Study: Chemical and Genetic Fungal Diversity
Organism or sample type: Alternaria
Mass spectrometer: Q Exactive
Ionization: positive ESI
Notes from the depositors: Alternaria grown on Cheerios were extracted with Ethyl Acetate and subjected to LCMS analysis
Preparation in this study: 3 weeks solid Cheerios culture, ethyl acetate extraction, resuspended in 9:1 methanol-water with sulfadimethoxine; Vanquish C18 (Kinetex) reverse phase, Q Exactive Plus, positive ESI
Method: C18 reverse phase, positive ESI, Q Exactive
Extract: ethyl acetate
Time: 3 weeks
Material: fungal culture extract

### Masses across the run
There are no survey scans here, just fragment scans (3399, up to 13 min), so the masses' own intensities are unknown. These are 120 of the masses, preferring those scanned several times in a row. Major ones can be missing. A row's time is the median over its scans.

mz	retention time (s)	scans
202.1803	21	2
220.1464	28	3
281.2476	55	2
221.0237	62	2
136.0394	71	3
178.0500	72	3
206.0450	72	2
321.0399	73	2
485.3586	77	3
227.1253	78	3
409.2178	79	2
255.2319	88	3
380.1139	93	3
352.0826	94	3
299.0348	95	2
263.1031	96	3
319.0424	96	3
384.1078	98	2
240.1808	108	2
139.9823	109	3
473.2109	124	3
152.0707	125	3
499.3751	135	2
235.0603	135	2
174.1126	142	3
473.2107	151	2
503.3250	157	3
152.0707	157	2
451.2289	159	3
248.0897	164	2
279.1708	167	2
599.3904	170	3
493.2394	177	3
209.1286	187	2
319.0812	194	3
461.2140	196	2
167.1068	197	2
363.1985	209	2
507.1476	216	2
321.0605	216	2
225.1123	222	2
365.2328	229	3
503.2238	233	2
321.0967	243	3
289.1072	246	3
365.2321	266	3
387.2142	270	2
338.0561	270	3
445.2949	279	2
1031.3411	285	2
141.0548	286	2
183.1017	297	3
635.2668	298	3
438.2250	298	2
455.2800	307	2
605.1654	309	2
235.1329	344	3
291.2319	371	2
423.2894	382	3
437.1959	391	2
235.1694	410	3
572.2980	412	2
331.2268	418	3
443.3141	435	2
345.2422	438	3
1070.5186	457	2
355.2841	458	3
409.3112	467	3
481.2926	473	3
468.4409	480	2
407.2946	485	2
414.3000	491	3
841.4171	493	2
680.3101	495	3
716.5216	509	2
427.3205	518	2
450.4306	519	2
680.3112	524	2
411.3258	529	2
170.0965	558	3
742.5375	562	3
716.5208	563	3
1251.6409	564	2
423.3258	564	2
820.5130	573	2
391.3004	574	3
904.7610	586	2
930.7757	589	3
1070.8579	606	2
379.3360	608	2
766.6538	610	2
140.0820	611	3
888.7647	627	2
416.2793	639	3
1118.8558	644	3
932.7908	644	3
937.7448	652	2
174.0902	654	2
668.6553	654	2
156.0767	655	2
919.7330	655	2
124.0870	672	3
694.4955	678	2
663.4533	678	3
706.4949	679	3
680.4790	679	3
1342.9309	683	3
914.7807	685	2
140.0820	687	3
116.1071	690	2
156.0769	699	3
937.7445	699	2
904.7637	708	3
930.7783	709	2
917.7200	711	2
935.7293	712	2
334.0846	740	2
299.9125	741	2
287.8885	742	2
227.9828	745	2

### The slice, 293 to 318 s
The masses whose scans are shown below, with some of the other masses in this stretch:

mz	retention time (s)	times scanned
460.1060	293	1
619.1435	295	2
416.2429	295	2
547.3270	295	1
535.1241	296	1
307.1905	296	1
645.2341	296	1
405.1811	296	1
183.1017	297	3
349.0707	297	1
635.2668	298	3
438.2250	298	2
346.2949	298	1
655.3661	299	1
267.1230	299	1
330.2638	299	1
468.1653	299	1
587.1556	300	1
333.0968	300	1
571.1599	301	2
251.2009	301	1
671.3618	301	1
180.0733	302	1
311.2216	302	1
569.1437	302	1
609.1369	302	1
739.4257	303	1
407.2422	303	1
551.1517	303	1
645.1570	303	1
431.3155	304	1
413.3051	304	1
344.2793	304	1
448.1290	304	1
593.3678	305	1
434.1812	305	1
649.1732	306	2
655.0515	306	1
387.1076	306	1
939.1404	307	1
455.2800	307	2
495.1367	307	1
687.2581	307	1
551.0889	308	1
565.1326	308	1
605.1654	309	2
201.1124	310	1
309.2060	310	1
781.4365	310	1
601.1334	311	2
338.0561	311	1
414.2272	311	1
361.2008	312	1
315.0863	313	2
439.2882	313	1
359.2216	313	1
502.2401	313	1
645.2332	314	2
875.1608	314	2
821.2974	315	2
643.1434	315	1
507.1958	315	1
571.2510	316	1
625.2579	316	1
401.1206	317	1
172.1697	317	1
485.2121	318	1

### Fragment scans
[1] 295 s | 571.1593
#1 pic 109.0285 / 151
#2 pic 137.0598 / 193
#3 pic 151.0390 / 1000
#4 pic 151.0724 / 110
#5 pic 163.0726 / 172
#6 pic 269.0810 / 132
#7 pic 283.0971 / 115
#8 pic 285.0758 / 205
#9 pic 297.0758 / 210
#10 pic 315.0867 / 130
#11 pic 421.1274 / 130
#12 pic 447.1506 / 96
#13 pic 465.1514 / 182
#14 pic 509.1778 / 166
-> Tentative composition C32H27O10+.
Peak formulas, by exact mass: m/z 109.0285 C6H5O2+; m/z 137.0598 C8H9O2+; m/z 151.0390 C8H7O3+; m/z 269.0810 C16H13O4+; m/z 283.0971 C17H15O4+; m/z 285.0758 C16H13O5+; m/z 297.0758 C17H13O5+; m/z 315.0867 C17H15O6+; m/z 421.1274 C24H21O7+

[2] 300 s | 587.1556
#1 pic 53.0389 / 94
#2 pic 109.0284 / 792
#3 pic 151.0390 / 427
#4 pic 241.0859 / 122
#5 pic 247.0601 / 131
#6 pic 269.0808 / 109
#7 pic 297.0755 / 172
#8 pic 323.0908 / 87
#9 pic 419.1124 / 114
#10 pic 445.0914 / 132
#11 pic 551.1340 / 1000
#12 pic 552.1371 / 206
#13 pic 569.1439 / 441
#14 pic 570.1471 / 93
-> Ion formula C32H27O11+; adduct and structure open.
Peak formulas, by exact mass: m/z 53.0389 C4H5+; m/z 109.0284 C6H5O2+; m/z 151.0390 C8H7O3+; m/z 241.0859 C15H13O3+; m/z 247.0601 C13H11O5+; m/z 269.0808 C16H13O4+; m/z 297.0755 C17H13O5+; m/z 323.0908 C19H15O5+; m/z 419.1124 C24H19O7+; m/z 445.0914 C25H17O8+; m/z 551.1340 C32H23O9+ (loss of 2 H2O); m/z 569.1439 C32H25O10+ (loss of H2O)

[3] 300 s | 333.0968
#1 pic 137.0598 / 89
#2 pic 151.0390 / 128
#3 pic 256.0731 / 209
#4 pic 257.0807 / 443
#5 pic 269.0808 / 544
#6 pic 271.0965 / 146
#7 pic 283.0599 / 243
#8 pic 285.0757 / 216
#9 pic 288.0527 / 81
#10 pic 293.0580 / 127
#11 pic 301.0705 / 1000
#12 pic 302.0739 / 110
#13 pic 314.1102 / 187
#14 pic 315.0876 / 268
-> Ion C17H17O7+, likely [M+H]+ of C17H16O7; structure open.
Peak formulas, by exact mass: m/z 137.0598 C8H9O2+; m/z 151.0390 C8H7O3+; m/z 256.0731 C15H12O4+•; m/z 257.0807 C15H13O4+ (loss of C2H4O3); m/z 269.0808 C16H13O4+ (loss of CH2O2 + H2O); m/z 271.0965 C16H15O4+ (loss of CH2O3); m/z 283.0599 C16H11O5+; m/z 285.0757 C16H13O5+ (loss of CH4O2); m/z 301.0705 C16H13O6+ (loss of CH4O)

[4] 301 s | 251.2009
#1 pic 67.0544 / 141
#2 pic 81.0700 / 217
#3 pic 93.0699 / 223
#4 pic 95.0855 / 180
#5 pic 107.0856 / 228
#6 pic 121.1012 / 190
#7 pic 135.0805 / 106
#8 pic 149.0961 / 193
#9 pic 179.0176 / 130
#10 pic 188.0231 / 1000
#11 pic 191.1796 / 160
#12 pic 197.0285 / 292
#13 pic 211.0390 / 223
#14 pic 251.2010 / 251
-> Ion formula C16H27O2+; adduct and structure open.
Peak formulas, by exact mass: m/z 67.0544 C5H7+; m/z 81.0700 C6H9+; m/z 93.0699 C7H9+; m/z 95.0855 C7H11+; m/z 107.0856 C8H11+; m/z 121.1012 C9H13+; m/z 135.0805 C9H11O+; m/z 149.0961 C10H13O+; m/z 191.1796 C14H23+ (loss of C2H4O2); m/z 251.2010 precursor

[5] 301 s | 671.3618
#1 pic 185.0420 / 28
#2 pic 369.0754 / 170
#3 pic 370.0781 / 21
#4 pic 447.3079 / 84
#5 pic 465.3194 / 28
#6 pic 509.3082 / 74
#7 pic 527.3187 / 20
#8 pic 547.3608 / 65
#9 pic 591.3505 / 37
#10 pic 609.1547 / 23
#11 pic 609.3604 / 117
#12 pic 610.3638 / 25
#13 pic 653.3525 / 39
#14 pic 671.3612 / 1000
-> Ion C32H56NaO13+, likely [M+Na]+ of C32H56O13; structure open.
Peak formulas, by exact mass: m/z 185.0420 C6H10NaO5+; m/z 447.3079 C25H44NaO5+; m/z 465.3194 C25H46NaO6+; m/z 509.3082 C26H46NaO8+; m/z 527.3187 C26H48NaO9+; m/z 547.3608 C30H52NaO7+; m/z 591.3505 C31H52NaO9+ (loss of CH4O4); m/z 609.3604 C31H54NaO10+ (loss of CH2O3); m/z 653.3525 C32H54NaO12+ (loss of H2O); m/z 671.3612 precursor

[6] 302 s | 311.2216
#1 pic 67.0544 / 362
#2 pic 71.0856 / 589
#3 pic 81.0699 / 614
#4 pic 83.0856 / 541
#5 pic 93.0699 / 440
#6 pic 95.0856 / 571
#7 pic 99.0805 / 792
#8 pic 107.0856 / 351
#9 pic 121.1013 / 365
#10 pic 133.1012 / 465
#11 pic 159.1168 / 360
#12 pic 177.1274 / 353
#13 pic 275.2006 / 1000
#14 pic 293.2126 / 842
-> Ion formula C18H31O4+; adduct and structure open.
Peak formulas, by exact mass: m/z 67.0544 C5H7+; m/z 71.0856 C5H11+; m/z 81.0699 C6H9+; m/z 83.0856 C6H11+; m/z 93.0699 C7H9+; m/z 95.0856 C7H11+; m/z 99.0805 C6H11O+; m/z 107.0856 C8H11+; m/z 121.1013 C9H13+; m/z 133.1012 C10H13+; m/z 159.1168 C12H15+; m/z 177.1274 C12H17O+; m/z 275.2006 C18H27O2+ (loss of 2 H2O)

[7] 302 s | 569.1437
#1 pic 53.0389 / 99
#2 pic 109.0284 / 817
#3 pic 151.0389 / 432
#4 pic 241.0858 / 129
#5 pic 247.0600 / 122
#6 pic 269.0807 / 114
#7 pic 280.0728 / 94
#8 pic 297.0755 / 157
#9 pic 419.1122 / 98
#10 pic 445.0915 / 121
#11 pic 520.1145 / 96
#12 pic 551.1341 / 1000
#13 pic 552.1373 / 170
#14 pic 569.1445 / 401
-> Ion C32H25O10+, likely [M+H]+ of C32H24O10; structure open.
Peak formulas, by exact mass: m/z 53.0389 C4H5+; m/z 109.0284 C6H5O2+; m/z 151.0389 C8H7O3+; m/z 241.0858 C15H13O3+; m/z 247.0600 C13H11O5+; m/z 269.0807 C16H13O4+; m/z 297.0755 C17H13O5+; m/z 419.1122 C24H19O7+; m/z 445.0915 C25H17O8+; m/z 551.1341 C32H23O9+ (loss of H2O); m/z 569.1445 precursor
Structure candidates for C32H24O10 [M+H]+, most likely first: Ascomindone C, COc1cc2c(c(C3=C(c4c(O)cc(C)cc4O)c4c(O)cc(OC)cc4C3=O)c1)Oc1cc(C)cc(O)c1C(=O)O2, p=0.10; other, p=0.90

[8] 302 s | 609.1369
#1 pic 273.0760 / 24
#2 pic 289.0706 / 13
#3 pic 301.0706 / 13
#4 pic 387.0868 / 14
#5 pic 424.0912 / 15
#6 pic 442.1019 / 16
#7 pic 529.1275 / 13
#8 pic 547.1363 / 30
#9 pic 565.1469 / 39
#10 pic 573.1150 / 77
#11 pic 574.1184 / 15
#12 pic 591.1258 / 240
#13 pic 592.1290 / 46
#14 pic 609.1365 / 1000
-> Ion C32H26NaO11+, likely [M+Na]+ of C32H26O11; structure open.
Peak formulas, by exact mass: m/z 273.0760 C15H13O5+; m/z 289.0706 C15H13O6+; m/z 301.0706 C16H13O6+; m/z 387.0868 C23H15O6+; m/z 529.1275 C31H22NaO7+ (loss of CH4O4); m/z 547.1363 C31H24NaO8+ (loss of CH2O3); m/z 565.1469 C31H26NaO9+ (loss of CO2); m/z 591.1258 C32H24NaO10+ (loss of H2O); m/z 609.1365 precursor

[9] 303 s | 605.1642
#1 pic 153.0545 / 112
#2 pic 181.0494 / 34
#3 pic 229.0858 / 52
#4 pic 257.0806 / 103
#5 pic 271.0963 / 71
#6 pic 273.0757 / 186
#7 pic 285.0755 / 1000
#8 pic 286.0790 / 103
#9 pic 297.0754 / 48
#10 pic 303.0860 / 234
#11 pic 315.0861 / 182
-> Ion formula C32H29O12+; adduct and structure open.
Peak formulas, by exact mass: m/z 153.0545 C8H9O3+; m/z 229.0858 C14H13O3+; m/z 257.0806 C15H13O4+; m/z 271.0963 C16H15O4+; m/z 273.0757 C15H13O5+; m/z 285.0755 C16H13O5+; m/z 297.0754 C17H13O5+; m/z 303.0860 C16H15O6+; m/z 315.0861 C17H15O6+

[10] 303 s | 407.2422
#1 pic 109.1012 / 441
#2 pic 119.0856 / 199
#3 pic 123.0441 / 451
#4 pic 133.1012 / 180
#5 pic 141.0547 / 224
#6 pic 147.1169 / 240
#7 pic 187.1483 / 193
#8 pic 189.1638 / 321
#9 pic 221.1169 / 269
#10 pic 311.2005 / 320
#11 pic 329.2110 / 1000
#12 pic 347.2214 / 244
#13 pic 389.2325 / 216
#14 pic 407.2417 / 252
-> Ion C23H35O6+, likely [M+H]+ of C23H34O6; structure open. Class: Prenol lipids.
Peak formulas, by exact mass: m/z 109.1012 C8H13+; m/z 119.0856 C9H11+; m/z 123.0441 C7H7O2+; m/z 133.1012 C10H13+; m/z 141.0547 C7H9O3+; m/z 147.1169 C11H15+; m/z 187.1483 C14H19+; m/z 189.1638 C14H21+; m/z 221.1169 C13H17O3+; m/z 311.2005 C21H27O2+; m/z 329.2110 C21H29O3+ (loss of C2H6O3); m/z 347.2214 C21H31O4+ (loss of C2H4O2); m/z 389.2325 C23H33O5+ (loss of H2O); m/z 407.2417 precursor

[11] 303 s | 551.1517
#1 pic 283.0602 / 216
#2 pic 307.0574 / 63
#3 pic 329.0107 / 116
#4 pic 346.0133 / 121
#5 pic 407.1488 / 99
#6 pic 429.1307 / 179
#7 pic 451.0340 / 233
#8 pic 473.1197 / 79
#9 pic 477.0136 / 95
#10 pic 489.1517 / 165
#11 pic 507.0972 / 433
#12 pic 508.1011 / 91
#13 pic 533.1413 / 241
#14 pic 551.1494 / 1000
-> Mass differences fit H2O to 533.1413. No formula scored well. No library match.

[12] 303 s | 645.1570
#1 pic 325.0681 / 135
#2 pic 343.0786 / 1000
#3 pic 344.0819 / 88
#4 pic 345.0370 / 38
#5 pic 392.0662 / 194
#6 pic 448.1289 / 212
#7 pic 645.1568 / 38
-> Tentative composition C26H29N8O8S2+. A better scan would help confirm this.

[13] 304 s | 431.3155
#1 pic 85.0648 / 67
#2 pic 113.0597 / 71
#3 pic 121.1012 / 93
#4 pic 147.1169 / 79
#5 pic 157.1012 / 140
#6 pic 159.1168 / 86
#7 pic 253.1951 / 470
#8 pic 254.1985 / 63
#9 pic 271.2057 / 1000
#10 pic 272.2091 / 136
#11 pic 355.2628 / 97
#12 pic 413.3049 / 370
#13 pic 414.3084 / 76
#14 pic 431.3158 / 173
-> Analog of diosgenin (CC1CCC2(OC1)OC1CC3C4CC=C5CC(O)CCC5(C)C4CCC3(C)C1C2C); mass difference +15.9949, +O. That gives C27H42O4 ([M+H]+). The formula is firmer than the structure.
Peak formulas, by exact mass: m/z 121.1012 C9H13+; m/z 147.1169 C11H15+; m/z 157.1012 C12H13+; m/z 159.1168 C12H15+; m/z 253.1951 C19H25+; m/z 271.2057 C19H27O+; m/z 431.3158 precursor

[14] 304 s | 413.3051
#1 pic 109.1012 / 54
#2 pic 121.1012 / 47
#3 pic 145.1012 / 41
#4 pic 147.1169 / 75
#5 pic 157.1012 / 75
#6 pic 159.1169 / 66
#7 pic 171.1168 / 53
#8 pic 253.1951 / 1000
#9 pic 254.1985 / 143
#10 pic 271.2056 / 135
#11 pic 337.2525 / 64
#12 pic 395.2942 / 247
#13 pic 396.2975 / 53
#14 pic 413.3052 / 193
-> Elutes with scan 13, and together they fit one molecule, C27H42O4, as [M+H]+ there and [M+H-H2O]+ here. So this ion is probably C27H41O3+.
Peak formulas, by exact mass: m/z 109.1012 C8H13+; m/z 121.1012 C9H13+; m/z 145.1012 C11H13+; m/z 147.1169 C11H15+; m/z 157.1012 C12H13+; m/z 159.1169 C12H15+; m/z 171.1168 C13H15+; m/z 253.1951 C19H25+; m/z 271.2056 C19H27O+; m/z 395.2942 C27H39O2+ (loss of H2O); m/z 413.3052 precursor

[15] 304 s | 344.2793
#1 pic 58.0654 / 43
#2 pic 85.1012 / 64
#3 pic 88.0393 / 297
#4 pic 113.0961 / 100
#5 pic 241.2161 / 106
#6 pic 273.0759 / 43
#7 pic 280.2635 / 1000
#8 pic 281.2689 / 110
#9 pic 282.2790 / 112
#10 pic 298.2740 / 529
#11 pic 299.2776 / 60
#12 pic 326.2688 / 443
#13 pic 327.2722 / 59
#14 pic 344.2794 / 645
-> Ion formula C19H38NO4+; adduct and structure open.
Peak formulas, by exact mass: m/z 58.0654 C3H8N+; m/z 85.1012 C6H13+; m/z 88.0393 C3H6NO2+; m/z 113.0961 C7H13O+; m/z 241.2161 C15H29O2+; m/z 280.2635 C18H34NO+ (loss of CH2O2 + H2O); m/z 282.2790 C18H36NO+ (loss of CH2O3); m/z 298.2740 C18H36NO2+ (loss of CH2O2); m/z 326.2688 C19H36NO3+ (loss of H2O); m/z 344.2794 precursor

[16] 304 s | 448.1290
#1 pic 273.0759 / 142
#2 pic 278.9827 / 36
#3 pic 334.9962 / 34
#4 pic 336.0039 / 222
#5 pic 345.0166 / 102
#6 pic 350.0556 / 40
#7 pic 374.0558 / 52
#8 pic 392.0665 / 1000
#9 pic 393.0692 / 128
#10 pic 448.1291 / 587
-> Likely metal adduct ion.

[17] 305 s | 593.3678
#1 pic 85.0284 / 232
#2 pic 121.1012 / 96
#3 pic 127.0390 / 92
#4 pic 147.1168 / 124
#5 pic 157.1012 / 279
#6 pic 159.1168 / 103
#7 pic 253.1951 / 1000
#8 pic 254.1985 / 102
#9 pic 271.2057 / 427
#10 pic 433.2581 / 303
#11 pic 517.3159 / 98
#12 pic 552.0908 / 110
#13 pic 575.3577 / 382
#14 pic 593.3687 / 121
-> Ion formula C33H53O9+; adduct and structure open. Class: Steroids and steroid derivatives.
Peak formulas, by exact mass: m/z 85.0284 C4H5O2+; m/z 121.1012 C9H13+; m/z 127.0390 C6H7O3+; m/z 147.1168 C11H15+; m/z 157.1012 C12H13+; m/z 159.1168 C12H15+; m/z 253.1951 C19H25+; m/z 271.2057 C19H27O+; m/z 433.2581 C25H37O6+; m/z 517.3159 C30H45O7+ (loss of C3H8O2); m/z 575.3577 C33H51O8+ (loss of H2O); m/z 593.3687 precursor

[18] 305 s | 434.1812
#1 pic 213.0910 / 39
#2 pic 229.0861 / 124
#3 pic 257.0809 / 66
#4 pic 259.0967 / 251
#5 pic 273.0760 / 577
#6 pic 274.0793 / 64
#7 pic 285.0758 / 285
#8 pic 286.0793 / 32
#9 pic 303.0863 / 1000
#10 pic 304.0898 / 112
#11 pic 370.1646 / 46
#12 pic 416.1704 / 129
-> Ion C22H28NO8+, likely [M+H]+ of C22H27NO8; structure open.
Peak formulas, by exact mass: m/z 229.0861 C14H13O3+; m/z 257.0809 C15H13O4+; m/z 259.0967 C15H15O4+; m/z 273.0760 C15H13O5+; m/z 285.0758 C16H13O5+; m/z 303.0863 C16H15O6+; m/z 370.1646 C21H24NO5+ (loss of CH2O2 + H2O); m/z 416.1704 C22H26NO7+ (loss of H2O)

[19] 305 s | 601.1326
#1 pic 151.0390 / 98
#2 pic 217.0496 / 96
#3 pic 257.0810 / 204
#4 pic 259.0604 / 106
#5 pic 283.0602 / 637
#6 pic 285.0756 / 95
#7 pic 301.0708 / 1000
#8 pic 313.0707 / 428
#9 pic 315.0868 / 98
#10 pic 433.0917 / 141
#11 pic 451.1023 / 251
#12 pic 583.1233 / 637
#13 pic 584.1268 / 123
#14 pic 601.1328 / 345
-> Ion formula C32H25O12+; adduct and structure open.
Peak formulas, by exact mass: m/z 151.0390 C8H7O3+; m/z 217.0496 C12H9O4+; m/z 257.0810 C15H13O4+; m/z 259.0604 C14H11O5+; m/z 283.0602 C16H11O5+; m/z 285.0756 C16H13O5+; m/z 301.0708 C16H13O6+; m/z 313.0707 C17H13O6+; m/z 315.0868 C17H15O6+; m/z 433.0917 C24H17O8+; m/z 451.1023 C24H19O9+; m/z 583.1233 C32H23O11+ (loss of H2O); m/z 601.1328 precursor

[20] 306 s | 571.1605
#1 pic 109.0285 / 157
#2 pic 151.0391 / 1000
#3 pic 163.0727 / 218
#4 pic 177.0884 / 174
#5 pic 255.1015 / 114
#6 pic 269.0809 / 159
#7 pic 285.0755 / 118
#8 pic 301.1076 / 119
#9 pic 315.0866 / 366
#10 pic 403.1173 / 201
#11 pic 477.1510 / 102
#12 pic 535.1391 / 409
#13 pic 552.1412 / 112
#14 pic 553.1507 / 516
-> Tentative composition C32H27O10+.
Peak formulas, by exact mass: m/z 109.0285 C6H5O2+; m/z 151.0391 C8H7O3+; m/z 255.1015 C16H15O3+; m/z 269.0809 C16H13O4+; m/z 285.0755 C16H13O5+; m/z 301.1076 C17H17O5+; m/z 315.0866 C17H15O6+; m/z 403.1173 C24H19O6+; m/z 535.1391 C32H23O8+ (loss of 2 H2O); m/z 552.1412 C32H24O9+•; m/z 553.1507 C32H25O9+ (loss of H2O)

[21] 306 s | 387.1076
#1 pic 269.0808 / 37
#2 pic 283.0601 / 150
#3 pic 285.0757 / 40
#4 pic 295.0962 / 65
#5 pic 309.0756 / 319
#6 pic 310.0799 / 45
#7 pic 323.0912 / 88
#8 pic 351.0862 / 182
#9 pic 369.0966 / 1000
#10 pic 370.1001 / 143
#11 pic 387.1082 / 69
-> Ion C20H19O8+, likely [M+H]+ of C20H18O8; structure open.
Peak formulas, by exact mass: m/z 283.0601 C16H11O5+; m/z 285.0757 C16H13O5+; m/z 295.0962 C18H15O4+ (loss of C2H4O4); m/z 309.0756 C18H13O5+ (loss of C2H6O3); m/z 323.0912 C19H15O5+ (loss of CH2O2 + H2O); m/z 351.0862 C20H15O6+ (loss of 2 H2O); m/z 369.0966 C20H17O7+ (loss of H2O); m/z 387.1082 precursor
Structure candidates for C20H18O8 [M+H]+, most likely first: O=c1cc(-c2ccccc2)oc2c(C3OCC(O)C(O)C3O)c(O)cc(O)c12, p=0.19; other, p=0.81

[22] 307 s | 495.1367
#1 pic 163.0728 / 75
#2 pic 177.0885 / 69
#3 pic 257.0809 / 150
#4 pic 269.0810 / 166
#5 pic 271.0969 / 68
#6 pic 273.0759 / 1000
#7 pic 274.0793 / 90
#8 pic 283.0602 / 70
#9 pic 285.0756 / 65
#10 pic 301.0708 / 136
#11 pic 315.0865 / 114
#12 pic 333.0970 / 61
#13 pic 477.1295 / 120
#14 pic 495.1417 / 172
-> Formula candidates: C23H24N2NaO9+, score 0.21. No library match.

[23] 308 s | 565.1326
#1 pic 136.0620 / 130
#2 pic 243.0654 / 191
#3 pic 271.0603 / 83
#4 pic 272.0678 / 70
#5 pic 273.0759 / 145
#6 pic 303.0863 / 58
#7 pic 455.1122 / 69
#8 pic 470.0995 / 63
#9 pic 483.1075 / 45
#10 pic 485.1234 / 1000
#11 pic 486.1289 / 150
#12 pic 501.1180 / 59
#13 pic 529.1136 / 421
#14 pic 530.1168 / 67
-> Ion C29H25O12+, likely [M+H]+ of C29H24O12; structure open.
Peak formulas, by exact mass: m/z 243.0654 C14H11O4+; m/z 271.0603 C15H11O5+; m/z 273.0759 C15H13O5+; m/z 303.0863 C16H15O6+; m/z 455.1122 C27H19O7+; m/z 483.1075 C28H19O8+; m/z 485.1234 C28H21O8+ (loss of CH4O4); m/z 501.1180 C28H21O9+ (loss of CH2O2 + H2O); m/z 529.1136 C29H21O10+ (loss of 2 H2O)
Structure candidates for C29H24O12 [M+H]+, most likely first: COc1cc(O)c(C(=O)O)c(-c2c(C)cc(O)c(O)c2-c2c(O)c(O)cc(C)c2-c2cc(O)cc(O)c2C(=O)O)c1 (in silico), p=0.13; other, p=0.87

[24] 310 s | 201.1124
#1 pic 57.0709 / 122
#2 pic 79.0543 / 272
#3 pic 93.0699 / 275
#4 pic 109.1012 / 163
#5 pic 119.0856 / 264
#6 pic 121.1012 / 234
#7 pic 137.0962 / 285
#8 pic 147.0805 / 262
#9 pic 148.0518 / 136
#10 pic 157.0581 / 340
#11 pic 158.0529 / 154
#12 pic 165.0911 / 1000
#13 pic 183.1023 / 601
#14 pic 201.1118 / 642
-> Ion C10H17O4+, likely [M+H]+ of C10H16O4; structure open.
Peak formulas, by exact mass: m/z 57.0709 C4H9+; m/z 79.0543 C6H7+; m/z 93.0699 C7H9+; m/z 109.1012 C8H13+ (loss of C2H4O4); m/z 119.0856 C9H11+; m/z 121.1012 C9H13+ (loss of CH4O4); m/z 137.0962 C9H13O+ (loss of CH2O2 + H2O); m/z 147.0805 C10H11O+ (loss of 3 H2O); m/z 165.0911 C10H13O2+ (loss of 2 H2O); m/z 183.1023 C10H15O3+ (loss of H2O); m/z 201.1118 precursor

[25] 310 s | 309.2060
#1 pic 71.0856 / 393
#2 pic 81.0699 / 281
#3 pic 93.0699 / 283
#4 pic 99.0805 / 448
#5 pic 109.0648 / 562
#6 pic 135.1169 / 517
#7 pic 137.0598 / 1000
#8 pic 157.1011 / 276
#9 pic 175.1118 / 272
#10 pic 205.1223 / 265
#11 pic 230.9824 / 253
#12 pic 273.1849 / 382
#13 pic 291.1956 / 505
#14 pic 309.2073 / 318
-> Ion formula C18H29O4+; adduct and structure open.
Peak formulas, by exact mass: m/z 71.0856 C5H11+; m/z 81.0699 C6H9+; m/z 93.0699 C7H9+; m/z 99.0805 C6H11O+; m/z 109.0648 C7H9O+; m/z 135.1169 C10H15+; m/z 137.0598 C8H9O2+; m/z 157.1011 C12H13+; m/z 175.1118 C12H15O+; m/z 205.1223 C13H17O2+; m/z 273.1849 C18H25O2+ (loss of 2 H2O); m/z 291.1956 C18H27O3+ (loss of H2O); m/z 309.2073 precursor

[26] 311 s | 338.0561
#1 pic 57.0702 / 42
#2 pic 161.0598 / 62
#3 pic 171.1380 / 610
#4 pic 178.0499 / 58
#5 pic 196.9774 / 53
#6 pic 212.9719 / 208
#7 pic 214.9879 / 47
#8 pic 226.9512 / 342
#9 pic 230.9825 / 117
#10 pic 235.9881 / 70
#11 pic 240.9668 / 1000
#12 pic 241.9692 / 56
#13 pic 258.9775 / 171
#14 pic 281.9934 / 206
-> Likely inorganic or metal-containing ion.

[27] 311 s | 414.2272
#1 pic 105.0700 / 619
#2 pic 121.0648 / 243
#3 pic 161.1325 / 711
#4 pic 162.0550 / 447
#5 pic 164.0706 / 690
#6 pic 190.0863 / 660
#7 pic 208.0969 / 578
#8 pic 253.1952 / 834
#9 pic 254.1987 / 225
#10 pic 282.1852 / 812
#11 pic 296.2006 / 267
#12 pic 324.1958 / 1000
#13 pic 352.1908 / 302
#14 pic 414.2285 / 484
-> Ion C24H32NO5+, likely [M+H]+ of C24H31NO5; structure open.
Peak formulas, by exact mass: m/z 105.0700 C8H9+; m/z 121.0648 C8H9O+; m/z 161.1325 C12H17+; m/z 162.0550 C9H8NO2+; m/z 164.0706 C9H10NO2+; m/z 190.0863 C11H12NO2+; m/z 208.0969 C11H14NO3+; m/z 253.1952 C19H25+; m/z 282.1852 C19H24NO+; m/z 296.2006 C20H26NO+; m/z 324.1958 C21H26NO2+ (loss of C3H6O3); m/z 352.1908 C22H26NO3+ (loss of C2H6O2); m/z 414.2285 precursor

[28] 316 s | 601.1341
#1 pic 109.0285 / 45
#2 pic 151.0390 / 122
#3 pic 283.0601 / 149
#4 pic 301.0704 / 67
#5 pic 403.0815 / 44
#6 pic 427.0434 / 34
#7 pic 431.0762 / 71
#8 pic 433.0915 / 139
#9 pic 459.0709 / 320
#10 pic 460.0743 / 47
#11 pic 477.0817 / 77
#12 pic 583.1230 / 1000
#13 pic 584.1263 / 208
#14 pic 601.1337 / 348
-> Ion C32H25O12+, likely [M+H]+ of C32H24O12; structure open.
Peak formulas, by exact mass: m/z 109.0285 C6H5O2+; m/z 151.0390 C8H7O3+; m/z 283.0601 C16H11O5+; m/z 301.0704 C16H13O6+; m/z 403.0815 C23H15O7+; m/z 431.0762 C24H15O8+; m/z 433.0915 C24H17O8+; m/z 459.0709 C25H15O9+; m/z 477.0817 C25H17O10+; m/z 583.1230 C32H23O11+ (loss of H2O); m/z 601.1337 precursor

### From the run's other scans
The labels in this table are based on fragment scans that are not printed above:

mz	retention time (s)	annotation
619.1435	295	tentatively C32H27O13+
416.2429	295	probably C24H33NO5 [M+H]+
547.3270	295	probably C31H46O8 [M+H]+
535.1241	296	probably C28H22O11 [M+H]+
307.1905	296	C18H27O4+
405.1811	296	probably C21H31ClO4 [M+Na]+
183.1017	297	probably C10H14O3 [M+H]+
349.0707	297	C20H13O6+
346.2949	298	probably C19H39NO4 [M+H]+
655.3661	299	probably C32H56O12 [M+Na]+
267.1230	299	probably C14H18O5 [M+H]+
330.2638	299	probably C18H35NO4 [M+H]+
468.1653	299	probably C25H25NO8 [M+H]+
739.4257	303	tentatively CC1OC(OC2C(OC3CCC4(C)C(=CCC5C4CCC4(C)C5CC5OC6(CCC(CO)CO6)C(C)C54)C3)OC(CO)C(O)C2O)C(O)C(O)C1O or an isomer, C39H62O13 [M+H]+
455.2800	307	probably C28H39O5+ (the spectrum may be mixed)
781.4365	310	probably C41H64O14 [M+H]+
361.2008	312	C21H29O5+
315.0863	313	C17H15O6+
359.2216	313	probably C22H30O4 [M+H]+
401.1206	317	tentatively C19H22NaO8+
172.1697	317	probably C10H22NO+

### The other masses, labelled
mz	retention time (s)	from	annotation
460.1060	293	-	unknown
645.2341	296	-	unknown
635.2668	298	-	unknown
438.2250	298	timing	probably [M+Na]+ of the molecule that gives 416.2429 (C24H33NO5)
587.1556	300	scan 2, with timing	probably [M+H]+ of the molecule that gives 609.1369 (C32H26O11)
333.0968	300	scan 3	probably C17H16O7 [M+H]+
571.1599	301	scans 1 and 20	tentatively C32H27O10+
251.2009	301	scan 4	C16H27O2+
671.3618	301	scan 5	probably C32H56O13 [M+Na]+
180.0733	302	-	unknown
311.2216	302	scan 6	C18H31O4+
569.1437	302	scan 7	probably C32H24O10 [M+H]+
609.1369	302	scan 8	probably C32H26O11 [M+Na]+
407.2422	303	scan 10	probably C23H34O6 [M+H]+
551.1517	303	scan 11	unknown
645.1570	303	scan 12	tentatively C26H29N8O8S2+
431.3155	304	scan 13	probably C27H42O4 [M+H]+
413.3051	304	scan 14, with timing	probably [M+H-H2O]+ of the molecule that gives 431.3155 (C27H42O4)
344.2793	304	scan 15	C19H38NO4+
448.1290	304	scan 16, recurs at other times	probably a metal adduct ion (perhaps background, or a peak's tail)
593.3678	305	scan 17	C33H53O9+
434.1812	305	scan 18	probably C22H27NO8 [M+H]+
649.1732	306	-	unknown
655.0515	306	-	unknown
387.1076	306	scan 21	probably C20H18O8 [M+H]+
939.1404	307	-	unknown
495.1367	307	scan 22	unknown
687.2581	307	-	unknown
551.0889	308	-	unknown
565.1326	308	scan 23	probably C29H24O12 [M+H]+
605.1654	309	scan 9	C32H29O12+
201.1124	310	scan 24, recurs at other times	probably C10H16O4 [M+H]+ (perhaps background, or a peak's tail)
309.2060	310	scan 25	C18H29O4+
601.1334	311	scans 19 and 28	probably C32H24O12 [M+H]+
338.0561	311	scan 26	probably an inorganic or metal-containing ion
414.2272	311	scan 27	probably C24H31NO5 [M+H]+
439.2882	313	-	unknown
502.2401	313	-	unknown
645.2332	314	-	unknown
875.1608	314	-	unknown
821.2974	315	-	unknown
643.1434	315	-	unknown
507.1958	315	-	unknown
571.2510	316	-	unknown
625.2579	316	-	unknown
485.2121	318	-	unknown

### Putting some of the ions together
- At 295 s, 2 masses probably come from one molecule, C24H33NO5: 416.2429 [M+H]+ and 438.2250 [M+Na]+.
- At 302 s, 2 masses probably come from one molecule, C32H26O11: 609.1369 [M+Na]+ and 587.1556 [M+H]+.
- At 304 s, 2 masses probably come from one molecule, C27H42O4: 431.3155 [M+H]+ and 413.3051 [M+H-H2O]+.